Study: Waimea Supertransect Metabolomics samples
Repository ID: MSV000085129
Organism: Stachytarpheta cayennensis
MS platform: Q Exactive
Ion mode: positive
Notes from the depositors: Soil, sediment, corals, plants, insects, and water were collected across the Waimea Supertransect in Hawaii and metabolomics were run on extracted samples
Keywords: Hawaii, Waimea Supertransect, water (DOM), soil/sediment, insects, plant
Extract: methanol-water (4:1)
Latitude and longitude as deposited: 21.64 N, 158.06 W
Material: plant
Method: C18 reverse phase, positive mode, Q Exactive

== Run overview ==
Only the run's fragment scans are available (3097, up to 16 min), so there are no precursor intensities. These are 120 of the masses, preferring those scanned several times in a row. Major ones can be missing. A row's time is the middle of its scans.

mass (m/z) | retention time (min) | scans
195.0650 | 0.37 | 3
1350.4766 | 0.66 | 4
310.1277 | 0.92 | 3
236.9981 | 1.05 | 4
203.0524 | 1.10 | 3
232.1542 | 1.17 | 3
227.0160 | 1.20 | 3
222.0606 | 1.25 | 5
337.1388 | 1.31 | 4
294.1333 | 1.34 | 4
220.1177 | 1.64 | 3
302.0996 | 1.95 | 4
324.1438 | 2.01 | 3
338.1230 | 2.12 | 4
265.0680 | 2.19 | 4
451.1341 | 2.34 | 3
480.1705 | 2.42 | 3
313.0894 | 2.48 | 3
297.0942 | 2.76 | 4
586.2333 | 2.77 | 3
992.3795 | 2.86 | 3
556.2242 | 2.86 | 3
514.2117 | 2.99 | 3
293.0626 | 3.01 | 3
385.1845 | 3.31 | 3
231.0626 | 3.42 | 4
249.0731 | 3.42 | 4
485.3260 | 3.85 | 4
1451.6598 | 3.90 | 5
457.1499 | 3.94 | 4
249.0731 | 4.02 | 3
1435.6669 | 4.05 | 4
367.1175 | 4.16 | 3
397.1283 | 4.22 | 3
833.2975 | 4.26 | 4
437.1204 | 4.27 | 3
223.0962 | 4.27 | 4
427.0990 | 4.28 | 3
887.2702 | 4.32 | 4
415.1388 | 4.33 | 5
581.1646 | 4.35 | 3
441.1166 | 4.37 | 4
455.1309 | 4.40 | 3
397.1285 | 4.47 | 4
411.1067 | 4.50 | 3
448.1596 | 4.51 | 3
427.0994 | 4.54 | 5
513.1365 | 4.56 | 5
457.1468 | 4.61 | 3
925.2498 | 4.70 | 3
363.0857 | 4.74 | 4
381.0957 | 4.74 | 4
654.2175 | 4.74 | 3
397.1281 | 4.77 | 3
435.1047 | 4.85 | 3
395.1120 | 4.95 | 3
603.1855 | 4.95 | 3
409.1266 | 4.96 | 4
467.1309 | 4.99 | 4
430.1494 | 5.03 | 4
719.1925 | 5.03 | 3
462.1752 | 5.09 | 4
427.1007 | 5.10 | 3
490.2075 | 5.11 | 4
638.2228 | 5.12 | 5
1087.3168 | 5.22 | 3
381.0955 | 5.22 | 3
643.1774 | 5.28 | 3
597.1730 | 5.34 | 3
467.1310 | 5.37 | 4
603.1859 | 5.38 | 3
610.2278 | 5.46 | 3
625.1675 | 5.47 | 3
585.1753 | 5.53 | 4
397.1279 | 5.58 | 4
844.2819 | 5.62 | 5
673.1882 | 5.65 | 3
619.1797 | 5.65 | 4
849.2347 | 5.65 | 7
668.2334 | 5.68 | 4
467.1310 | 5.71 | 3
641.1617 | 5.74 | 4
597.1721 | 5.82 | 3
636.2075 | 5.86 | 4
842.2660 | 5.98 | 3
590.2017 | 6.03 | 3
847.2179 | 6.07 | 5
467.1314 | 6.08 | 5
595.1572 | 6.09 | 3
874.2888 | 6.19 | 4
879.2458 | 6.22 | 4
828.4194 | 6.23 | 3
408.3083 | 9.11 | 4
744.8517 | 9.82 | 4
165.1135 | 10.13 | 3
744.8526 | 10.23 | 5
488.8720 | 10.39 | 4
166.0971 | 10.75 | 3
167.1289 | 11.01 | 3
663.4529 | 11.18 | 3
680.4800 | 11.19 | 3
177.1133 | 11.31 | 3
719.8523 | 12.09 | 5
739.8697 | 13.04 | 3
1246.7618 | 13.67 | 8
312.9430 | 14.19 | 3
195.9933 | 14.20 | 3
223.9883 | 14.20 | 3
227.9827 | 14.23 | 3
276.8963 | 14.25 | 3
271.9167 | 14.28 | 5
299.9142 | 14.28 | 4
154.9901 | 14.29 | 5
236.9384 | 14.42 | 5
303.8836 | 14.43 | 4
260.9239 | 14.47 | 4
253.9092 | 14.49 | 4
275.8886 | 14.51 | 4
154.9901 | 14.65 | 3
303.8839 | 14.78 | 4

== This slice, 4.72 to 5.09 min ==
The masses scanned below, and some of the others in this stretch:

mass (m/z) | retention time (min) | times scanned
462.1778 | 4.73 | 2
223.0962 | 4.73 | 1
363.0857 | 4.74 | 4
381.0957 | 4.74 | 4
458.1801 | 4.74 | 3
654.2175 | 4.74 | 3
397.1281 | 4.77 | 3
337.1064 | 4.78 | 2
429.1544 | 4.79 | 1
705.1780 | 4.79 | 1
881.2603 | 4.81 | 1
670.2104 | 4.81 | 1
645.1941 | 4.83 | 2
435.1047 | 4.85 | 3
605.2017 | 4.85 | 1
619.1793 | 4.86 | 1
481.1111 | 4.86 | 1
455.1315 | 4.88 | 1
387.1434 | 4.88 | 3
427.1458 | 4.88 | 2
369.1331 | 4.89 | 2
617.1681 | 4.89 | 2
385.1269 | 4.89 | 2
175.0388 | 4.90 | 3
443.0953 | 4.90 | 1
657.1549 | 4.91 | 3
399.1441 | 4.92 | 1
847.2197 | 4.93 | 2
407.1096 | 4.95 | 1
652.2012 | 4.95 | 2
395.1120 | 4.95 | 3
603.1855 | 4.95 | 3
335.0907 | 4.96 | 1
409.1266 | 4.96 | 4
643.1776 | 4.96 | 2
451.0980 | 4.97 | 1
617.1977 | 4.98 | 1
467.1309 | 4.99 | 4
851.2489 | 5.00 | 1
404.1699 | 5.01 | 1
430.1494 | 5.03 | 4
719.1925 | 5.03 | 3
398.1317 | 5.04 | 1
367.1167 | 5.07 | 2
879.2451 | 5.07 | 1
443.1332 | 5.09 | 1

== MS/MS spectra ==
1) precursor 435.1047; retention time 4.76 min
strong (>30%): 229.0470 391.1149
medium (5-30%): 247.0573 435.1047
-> Composition C22H20NaO8+; not identified further. Confidence 0.94.
Peak formulas, by exact mass: 229.0470: C11H10NaO4+ | 247.0573: C11H12NaO5+ | 391.1149: C21H20NaO6+ | 435.1047: precursor

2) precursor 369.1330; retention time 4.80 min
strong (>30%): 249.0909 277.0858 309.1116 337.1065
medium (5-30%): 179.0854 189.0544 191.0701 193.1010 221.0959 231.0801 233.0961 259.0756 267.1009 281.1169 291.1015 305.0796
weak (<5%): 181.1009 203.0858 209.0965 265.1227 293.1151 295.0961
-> Composition C21H21O6+; not identified further. Confidence 0.99.
Peak formulas, by exact mass: 179.0854: C14H11+ | 181.1009: C14H13+ | 189.0544: C11H9O3+ | 191.0701: C11H11O3+ | 193.1010: C15H13+ | 221.0959: C16H13O+ | 231.0801: C17H11O+ | 233.0961: C17H13O+ | 249.0909: C17H13O2+ | 259.0756: C18H11O2+ | 277.0858: C18H13O3+ | 281.1169: C18H17O3+ | 291.1015: C19H15O3+ | 295.0961: C18H15O4+ | 309.1116: C19H17O4+ | 337.1065: C20H17O5+

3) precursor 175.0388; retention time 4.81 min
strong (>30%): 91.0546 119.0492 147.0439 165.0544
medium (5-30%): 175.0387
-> Composition C10H7O3+; not identified further. Confidence 1.00.
Peak formulas, by exact mass: 91.0546: C7H7+ | 119.0492: C8H7O+ | 147.0439: C9H7O2+ | 175.0387: precursor

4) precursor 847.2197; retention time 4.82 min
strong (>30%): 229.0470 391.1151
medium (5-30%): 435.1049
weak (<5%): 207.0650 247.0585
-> Best ion formula, uncertain: C44H40NaO16+. This ion alone may not settle the call. Confidence 0.60.
Peak formulas, by exact mass: 229.0470: C11H10NaO4+ | 391.1151: C21H20NaO6+ | 435.1049: C22H20NaO8+

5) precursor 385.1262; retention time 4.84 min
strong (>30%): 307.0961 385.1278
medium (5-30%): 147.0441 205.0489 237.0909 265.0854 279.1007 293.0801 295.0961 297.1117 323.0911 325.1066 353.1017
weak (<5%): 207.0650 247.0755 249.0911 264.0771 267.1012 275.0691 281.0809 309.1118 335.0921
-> Composition C21H21O7+; not identified further. Confidence 1.00.
Peak formulas, by exact mass: 147.0441: C9H7O2+ | 205.0489: C11H9O4+ | 207.0650: C11H11O4+ | 237.0909: C16H13O2+ | 247.0755: C17H11O2+ | 249.0911: C17H13O2+ | 265.0854: C17H13O3+ | 267.1012: C17H15O3+ | 281.0809: C17H13O4+ | 295.0961: C18H15O4+ | 297.1117: C18H17O4+ | 307.0961: C19H15O4+ | 309.1118: C19H17O4+ | 323.0911: C19H15O5+ | 325.1066: C19H17O5+ | 335.0921: C20H15O5+ | 353.1017: C20H17O6+ | 385.1278: precursor

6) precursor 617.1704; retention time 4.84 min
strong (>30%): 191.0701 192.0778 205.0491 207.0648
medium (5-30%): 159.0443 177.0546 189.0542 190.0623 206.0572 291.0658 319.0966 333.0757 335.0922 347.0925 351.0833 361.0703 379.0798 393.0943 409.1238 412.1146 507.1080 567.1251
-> Best ion formula, uncertain: C26H33O17+. Confidence 0.53.
Peak formulas, by exact mass: 159.0443: C10H7O2+ | 177.0546: C10H9O3+ | 189.0542: C11H9O3+ | 190.0623: C11H10O3+• | 191.0701: C11H11O3+ | 192.0778: C11H12O3+• | 205.0491: C11H9O4+ | 206.0572: C11H10O4+• | 207.0648: C11H11O4+ | 291.0658: C18H11O4+ | 319.0966: C20H15O4+ | 333.0757: C20H13O5+ | 335.0922: C20H15O5+

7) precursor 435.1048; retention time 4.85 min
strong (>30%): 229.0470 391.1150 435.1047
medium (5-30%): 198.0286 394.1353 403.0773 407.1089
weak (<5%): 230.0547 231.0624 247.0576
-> Composition C22H20NaO8+; not identified further. Confidence 0.94.
Peak formulas, by exact mass: 229.0470: C11H10NaO4+ | 391.1150: C21H20NaO6+ | 435.1047: precursor

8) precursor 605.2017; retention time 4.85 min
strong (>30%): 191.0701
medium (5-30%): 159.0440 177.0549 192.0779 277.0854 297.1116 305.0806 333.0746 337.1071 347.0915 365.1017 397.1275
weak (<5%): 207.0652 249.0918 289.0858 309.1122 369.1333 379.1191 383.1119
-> Tentative formulas, best first: C33H33O11+ 0.74. Top candidate: [M+H]+ of C33H32O11. Assuming C33H33O11+: fragment formulas: 397.1275 C22H21O7+, 379.1191 C22H19O6+, 365.1017 C21H17O6+, 347.0915 C21H15O5+, 337.1071 C20H17O5+, 305.0806 C19H13O4+, 297.1116 C18H17O4+, 277.0854 C18H13O3+, 191.0701 C11H11O3+, 177.0549 C10H9O3+, 159.0440 C10H7O2+.

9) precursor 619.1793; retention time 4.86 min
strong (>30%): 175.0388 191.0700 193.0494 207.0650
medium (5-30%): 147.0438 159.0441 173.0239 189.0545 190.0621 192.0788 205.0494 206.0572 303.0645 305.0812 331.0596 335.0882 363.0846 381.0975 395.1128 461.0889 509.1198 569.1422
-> Best ion formula, uncertain: C33H31O12+. Confidence 0.75.
Peak formulas, by exact mass: 147.0438: C9H7O2+ | 159.0441: C10H7O2+ | 175.0388: C10H7O3+ | 189.0545: C11H9O3+ | 191.0700: C11H11O3+ | 193.0494: C10H9O4+ | 205.0494: C11H9O4+ | 206.0572: C11H10O4+• | 207.0650: C11H11O4+ | 305.0812: C19H13O4+ | 331.0596: C20H11O5+ | 381.0975: C21H17O7+ | 395.1128: C22H19O7+ | 461.0889: C25H17O9+

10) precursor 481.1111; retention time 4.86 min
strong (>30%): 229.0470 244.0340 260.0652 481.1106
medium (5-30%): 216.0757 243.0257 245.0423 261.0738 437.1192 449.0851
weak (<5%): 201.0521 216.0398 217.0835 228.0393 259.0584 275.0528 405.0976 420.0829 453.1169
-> Likely formula C23H22O10 ([M+Na]+, ion C23H22NaO10+). Confidence 0.96.
Peak formulas, by exact mass: 201.0521: C10H10NaO3+ | 216.0757: C11H13NaO3+• | 229.0470: C11H10NaO4+ | 244.0340: C11H9NaO5+• | 245.0423: C11H10NaO5+ | 259.0584: C12H12NaO5+ | 260.0652: C12H13NaO5+• | 261.0738: C12H14NaO5+ | 449.0851: C22H18NaO9+ | 481.1106: precursor

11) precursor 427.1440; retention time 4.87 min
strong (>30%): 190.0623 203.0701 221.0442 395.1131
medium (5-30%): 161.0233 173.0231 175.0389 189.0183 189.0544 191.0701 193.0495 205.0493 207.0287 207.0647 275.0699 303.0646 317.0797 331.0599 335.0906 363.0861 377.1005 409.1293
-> Reads as calcium adduct ion (CaC17H29N3O5S+). Confidence 0.66.

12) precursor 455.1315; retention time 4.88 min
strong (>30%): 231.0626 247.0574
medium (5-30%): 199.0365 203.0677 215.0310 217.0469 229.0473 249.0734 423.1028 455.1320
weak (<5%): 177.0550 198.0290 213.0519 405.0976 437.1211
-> Likely formula C22H24O9 ([M+Na]+, ion C22H24NaO9+). Confidence 0.99.
Peak formulas, by exact mass: 199.0365: C10H8NaO3+ | 203.0677: C10H12NaO3+ | 215.0310: C10H8NaO4+ | 217.0469: C10H10NaO4+ | 229.0473: C11H10NaO4+ | 231.0626: C11H12NaO4+ | 247.0574: C11H12NaO5+ | 249.0734: C11H14NaO5+ | 437.1211: C22H22NaO8+ | 455.1320: precursor

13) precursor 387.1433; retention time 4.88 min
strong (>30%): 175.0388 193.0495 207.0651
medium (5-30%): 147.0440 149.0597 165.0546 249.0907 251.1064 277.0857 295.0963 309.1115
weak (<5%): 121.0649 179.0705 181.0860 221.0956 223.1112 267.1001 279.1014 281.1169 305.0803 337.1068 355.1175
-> Likely formula C21H22O7 ([M+H]+, ion C21H23O7+). Confidence 0.77.
Peak formulas, by exact mass: 121.0649: C8H9O+ | 147.0440: C9H7O2+ | 149.0597: C9H9O2+ | 165.0546: C9H9O3+ | 175.0388: C10H7O3+ | 193.0495: C10H9O4+ | 207.0651: C11H11O4+ | 249.0907: C17H13O2+ | 251.1064: C17H15O2+ | 277.0857: C18H13O3+ | 281.1169: C18H17O3+ | 295.0963: C18H15O4+ | 309.1115: C19H17O4+

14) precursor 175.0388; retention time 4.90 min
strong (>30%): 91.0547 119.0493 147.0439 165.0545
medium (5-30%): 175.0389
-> Composition C10H7O3+; not identified further. Confidence 1.00.
Peak formulas, by exact mass: 91.0547: C7H7+ | 119.0493: C8H7O+ | 147.0439: C9H7O2+ | 175.0389: precursor

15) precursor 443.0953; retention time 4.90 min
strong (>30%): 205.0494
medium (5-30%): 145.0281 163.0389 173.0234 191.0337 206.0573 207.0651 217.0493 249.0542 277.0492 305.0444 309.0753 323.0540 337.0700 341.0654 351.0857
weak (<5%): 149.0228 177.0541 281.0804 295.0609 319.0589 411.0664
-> Best ion formula, uncertain: C22H19O10+. Confidence 0.54.
Peak formulas, by exact mass: 145.0281: C9H5O2+ | 163.0389: C9H7O3+ | 177.0541: C10H9O3+ | 191.0337: C10H7O4+ | 205.0494: C11H9O4+ | 206.0573: C11H10O4+• | 207.0651: C11H11O4+ | 217.0493: C12H9O4+ | 249.0542: C16H9O3+ | 277.0492: C17H9O4+ | 281.0804: C17H13O4+ | 309.0753: C18H13O5+ | 337.0700: C19H13O6+ | 341.0654: C18H13O7+ | 351.0857: C20H15O6+

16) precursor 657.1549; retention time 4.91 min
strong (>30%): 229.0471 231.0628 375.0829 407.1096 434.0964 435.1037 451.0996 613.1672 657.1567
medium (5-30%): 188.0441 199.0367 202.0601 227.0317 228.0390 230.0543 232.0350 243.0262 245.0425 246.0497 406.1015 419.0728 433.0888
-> Best ion formula, uncertain: C33H30NaO13+. Confidence 0.59.
Peak formulas, by exact mass: 188.0441: C9H9NaO3+• | 199.0367: C10H8NaO3+ | 202.0601: C10H11NaO3+• | 227.0317: C11H8NaO4+ | 228.0390: C11H9NaO4+• | 229.0471: C11H10NaO4+ | 231.0628: C11H12NaO4+ | 232.0350: C10H9NaO5+• | 243.0262: C11H8NaO5+ | 245.0425: C11H10NaO5+ | 246.0497: C11H11NaO5+• | 406.1015: C21H19NaO7+• | 407.1096: C21H20NaO7+ | 419.0728: C21H16NaO8+ | 433.0888: C22H18NaO8+ | 434.0964: C22H19NaO8+• | 451.0996: C22H20NaO9+ | 613.1672: C32H30NaO11+ | 657.1567: precursor

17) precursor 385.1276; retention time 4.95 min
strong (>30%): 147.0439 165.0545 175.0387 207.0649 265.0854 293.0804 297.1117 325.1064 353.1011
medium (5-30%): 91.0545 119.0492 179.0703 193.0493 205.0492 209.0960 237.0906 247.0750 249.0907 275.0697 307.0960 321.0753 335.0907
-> Composition C21H21O7+; not identified further. Confidence 0.99.
Peak formulas, by exact mass: 91.0545: C7H7+ | 119.0492: C8H7O+ | 147.0439: C9H7O2+ | 165.0545: C9H9O3+ | 175.0387: C10H7O3+ | 179.0703: C10H11O3+ | 193.0493: C10H9O4+ | 205.0492: C11H9O4+ | 207.0649: C11H11O4+ | 209.0960: C15H13O+ | 237.0906: C16H13O2+ | 247.0750: C17H11O2+ | 249.0907: C17H13O2+ | 265.0854: C17H13O3+ | 275.0697: C18H11O3+ | 293.0804: C18H13O4+ | 297.1117: C18H17O4+ | 307.0960: C19H15O4+ | 321.0753: C19H13O5+ | 325.1064: C19H17O5+ | 335.0907: C20H15O5+

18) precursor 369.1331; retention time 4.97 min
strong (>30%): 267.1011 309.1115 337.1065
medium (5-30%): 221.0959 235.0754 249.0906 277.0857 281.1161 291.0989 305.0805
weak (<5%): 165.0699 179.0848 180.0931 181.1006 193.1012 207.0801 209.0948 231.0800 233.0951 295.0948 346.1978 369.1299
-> Appears at about the same time as scan 13, and the two masses fit one molecule, C21H22O7, as [M+H]+ there and [M+H-H2O]+ here. So this ion is probably C21H21O6+.
Peak formulas, by exact mass: 193.1012: C15H13+ | 221.0959: C16H13O+ | 235.0754: C16H11O2+ | 249.0906: C17H13O2+ | 267.1011: C17H15O3+ | 277.0857: C18H13O3+ | 305.0805: C19H13O4+ | 309.1115: C19H17O4+ | 337.1065: C20H17O5+ | 369.1299: precursor

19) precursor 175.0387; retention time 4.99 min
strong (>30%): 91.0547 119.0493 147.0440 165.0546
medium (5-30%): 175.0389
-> Composition C10H7O3+; not identified further. Confidence 1.00.
Peak formulas, by exact mass: 91.0547: C7H7+ | 119.0493: C8H7O+ | 147.0440: C9H7O2+ | 175.0389: precursor

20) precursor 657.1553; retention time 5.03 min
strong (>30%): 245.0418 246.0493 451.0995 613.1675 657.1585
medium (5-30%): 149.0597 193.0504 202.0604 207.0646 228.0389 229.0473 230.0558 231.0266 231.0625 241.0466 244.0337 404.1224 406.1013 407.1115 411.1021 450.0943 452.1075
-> Likely formula C33H30O13 ([M+Na]+, ion C33H30NaO13+). This ion alone may not settle the call. Confidence 0.72.
Peak formulas, by exact mass: 149.0597: C9H9O2+ | 193.0504: C10H9O4+ | 202.0604: C10H11NaO3+• | 207.0646: C11H11O4+ | 228.0389: C11H9NaO4+• | 229.0473: C11H10NaO4+ | 230.0558: C11H11NaO4+• | 231.0266: C10H8NaO5+ | 231.0625: C11H12NaO4+ | 241.0466: C12H10NaO4+ | 244.0337: C11H9NaO5+• | 245.0418: C11H10NaO5+ | 404.1224: C22H21NaO6+• | 407.1115: C21H20NaO7+ | 451.0995: C22H20NaO9+ | 613.1675: C32H30NaO11+ | 657.1585: precursor

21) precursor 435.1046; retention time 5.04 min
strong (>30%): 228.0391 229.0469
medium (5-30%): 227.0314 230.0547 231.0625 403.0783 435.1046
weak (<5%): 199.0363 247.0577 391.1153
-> Composition C22H20NaO8+; not identified further. Confidence 0.95.
Peak formulas, by exact mass: 227.0314: C11H8NaO4+ | 228.0391: C11H9NaO4+• | 229.0469: C11H10NaO4+ | 230.0547: C11H11NaO4+• | 231.0625: C11H12NaO4+ | 403.0783: C21H16NaO7+ | 435.1046: precursor

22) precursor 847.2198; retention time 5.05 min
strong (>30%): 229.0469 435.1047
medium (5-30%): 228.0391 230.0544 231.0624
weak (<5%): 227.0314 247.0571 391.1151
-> Likely formula C22H20O8 ([2M+Na]+, ion C44H40NaO16+). This ion alone may not settle the call. Confidence 0.83.
Peak formulas, by exact mass: 228.0391: C11H9NaO4+• | 229.0469: C11H10NaO4+ | 231.0624: C11H12NaO4+ | 435.1047: C22H20NaO8+

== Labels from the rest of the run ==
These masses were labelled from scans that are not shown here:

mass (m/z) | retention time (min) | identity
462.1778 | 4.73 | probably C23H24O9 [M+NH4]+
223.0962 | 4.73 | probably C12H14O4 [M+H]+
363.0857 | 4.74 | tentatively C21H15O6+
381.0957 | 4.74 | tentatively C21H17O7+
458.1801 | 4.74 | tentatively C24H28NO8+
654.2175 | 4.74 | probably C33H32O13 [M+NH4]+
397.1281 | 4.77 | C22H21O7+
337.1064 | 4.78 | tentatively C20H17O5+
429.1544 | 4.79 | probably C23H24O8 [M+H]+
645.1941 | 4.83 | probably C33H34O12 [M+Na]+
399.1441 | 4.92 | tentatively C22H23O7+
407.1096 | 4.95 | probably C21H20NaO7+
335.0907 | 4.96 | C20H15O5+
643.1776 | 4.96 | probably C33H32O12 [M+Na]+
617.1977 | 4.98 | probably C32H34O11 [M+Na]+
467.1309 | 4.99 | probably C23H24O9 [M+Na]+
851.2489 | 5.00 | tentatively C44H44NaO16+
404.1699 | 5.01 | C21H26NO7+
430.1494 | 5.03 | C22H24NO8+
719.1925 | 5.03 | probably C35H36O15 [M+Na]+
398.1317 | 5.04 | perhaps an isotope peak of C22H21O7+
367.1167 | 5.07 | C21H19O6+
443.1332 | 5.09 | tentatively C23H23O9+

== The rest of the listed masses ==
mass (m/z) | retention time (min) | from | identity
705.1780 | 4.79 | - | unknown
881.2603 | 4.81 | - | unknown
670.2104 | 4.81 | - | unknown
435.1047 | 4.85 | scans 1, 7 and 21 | C22H20NaO8+
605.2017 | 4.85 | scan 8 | unknown
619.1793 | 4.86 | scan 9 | tentatively C33H31O12+
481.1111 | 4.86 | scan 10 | probably C23H22O10 [M+Na]+
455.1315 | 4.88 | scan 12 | probably C22H24O9 [M+Na]+
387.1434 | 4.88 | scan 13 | probably C21H22O7 [M+H]+
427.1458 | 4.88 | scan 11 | probably a calcium adduct ion
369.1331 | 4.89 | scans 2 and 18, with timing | probably [M+H-H2O]+ of the molecule that gives 387.1434 (C21H22O7)
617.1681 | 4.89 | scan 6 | tentatively C26H33O17+
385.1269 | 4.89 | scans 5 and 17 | C21H21O7+
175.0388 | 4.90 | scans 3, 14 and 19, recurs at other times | C10H7O3+ (perhaps background, or a peak's tail)
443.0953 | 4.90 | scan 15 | tentatively C22H19O10+
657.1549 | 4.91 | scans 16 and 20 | probably C33H30O13 [M+Na]+
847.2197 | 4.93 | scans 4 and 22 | probably C22H20O8 [2M+Na]+
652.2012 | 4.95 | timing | probably [M+NH4]+ of the molecule that gives 657.1549 (C33H30O13)
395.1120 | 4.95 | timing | probably [M+H-H2O]+ of the molecule that gives 847.2197 (C22H20O8)
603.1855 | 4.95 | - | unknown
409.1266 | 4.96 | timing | probably [M+Na]+ of the molecule that gives 387.1434 (C21H22O7)
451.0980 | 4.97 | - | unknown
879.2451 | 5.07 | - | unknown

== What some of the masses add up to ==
- At 4.88 min, 3 masses probably come from one molecule, C21H22O7: 387.1434 [M+H]+, 409.1266 [M+Na]+ and 369.1331 [M+H-H2O]+.
- At 4.91 min, 2 masses probably come from one molecule, C33H30O13: 657.1549 [M+Na]+ and 652.2012 [M+NH4]+.
- At 4.93 min, 2 masses probably come from one molecule, C22H20O8: 847.2197 [2M+Na]+ and 395.1120 [M+H-H2O]+.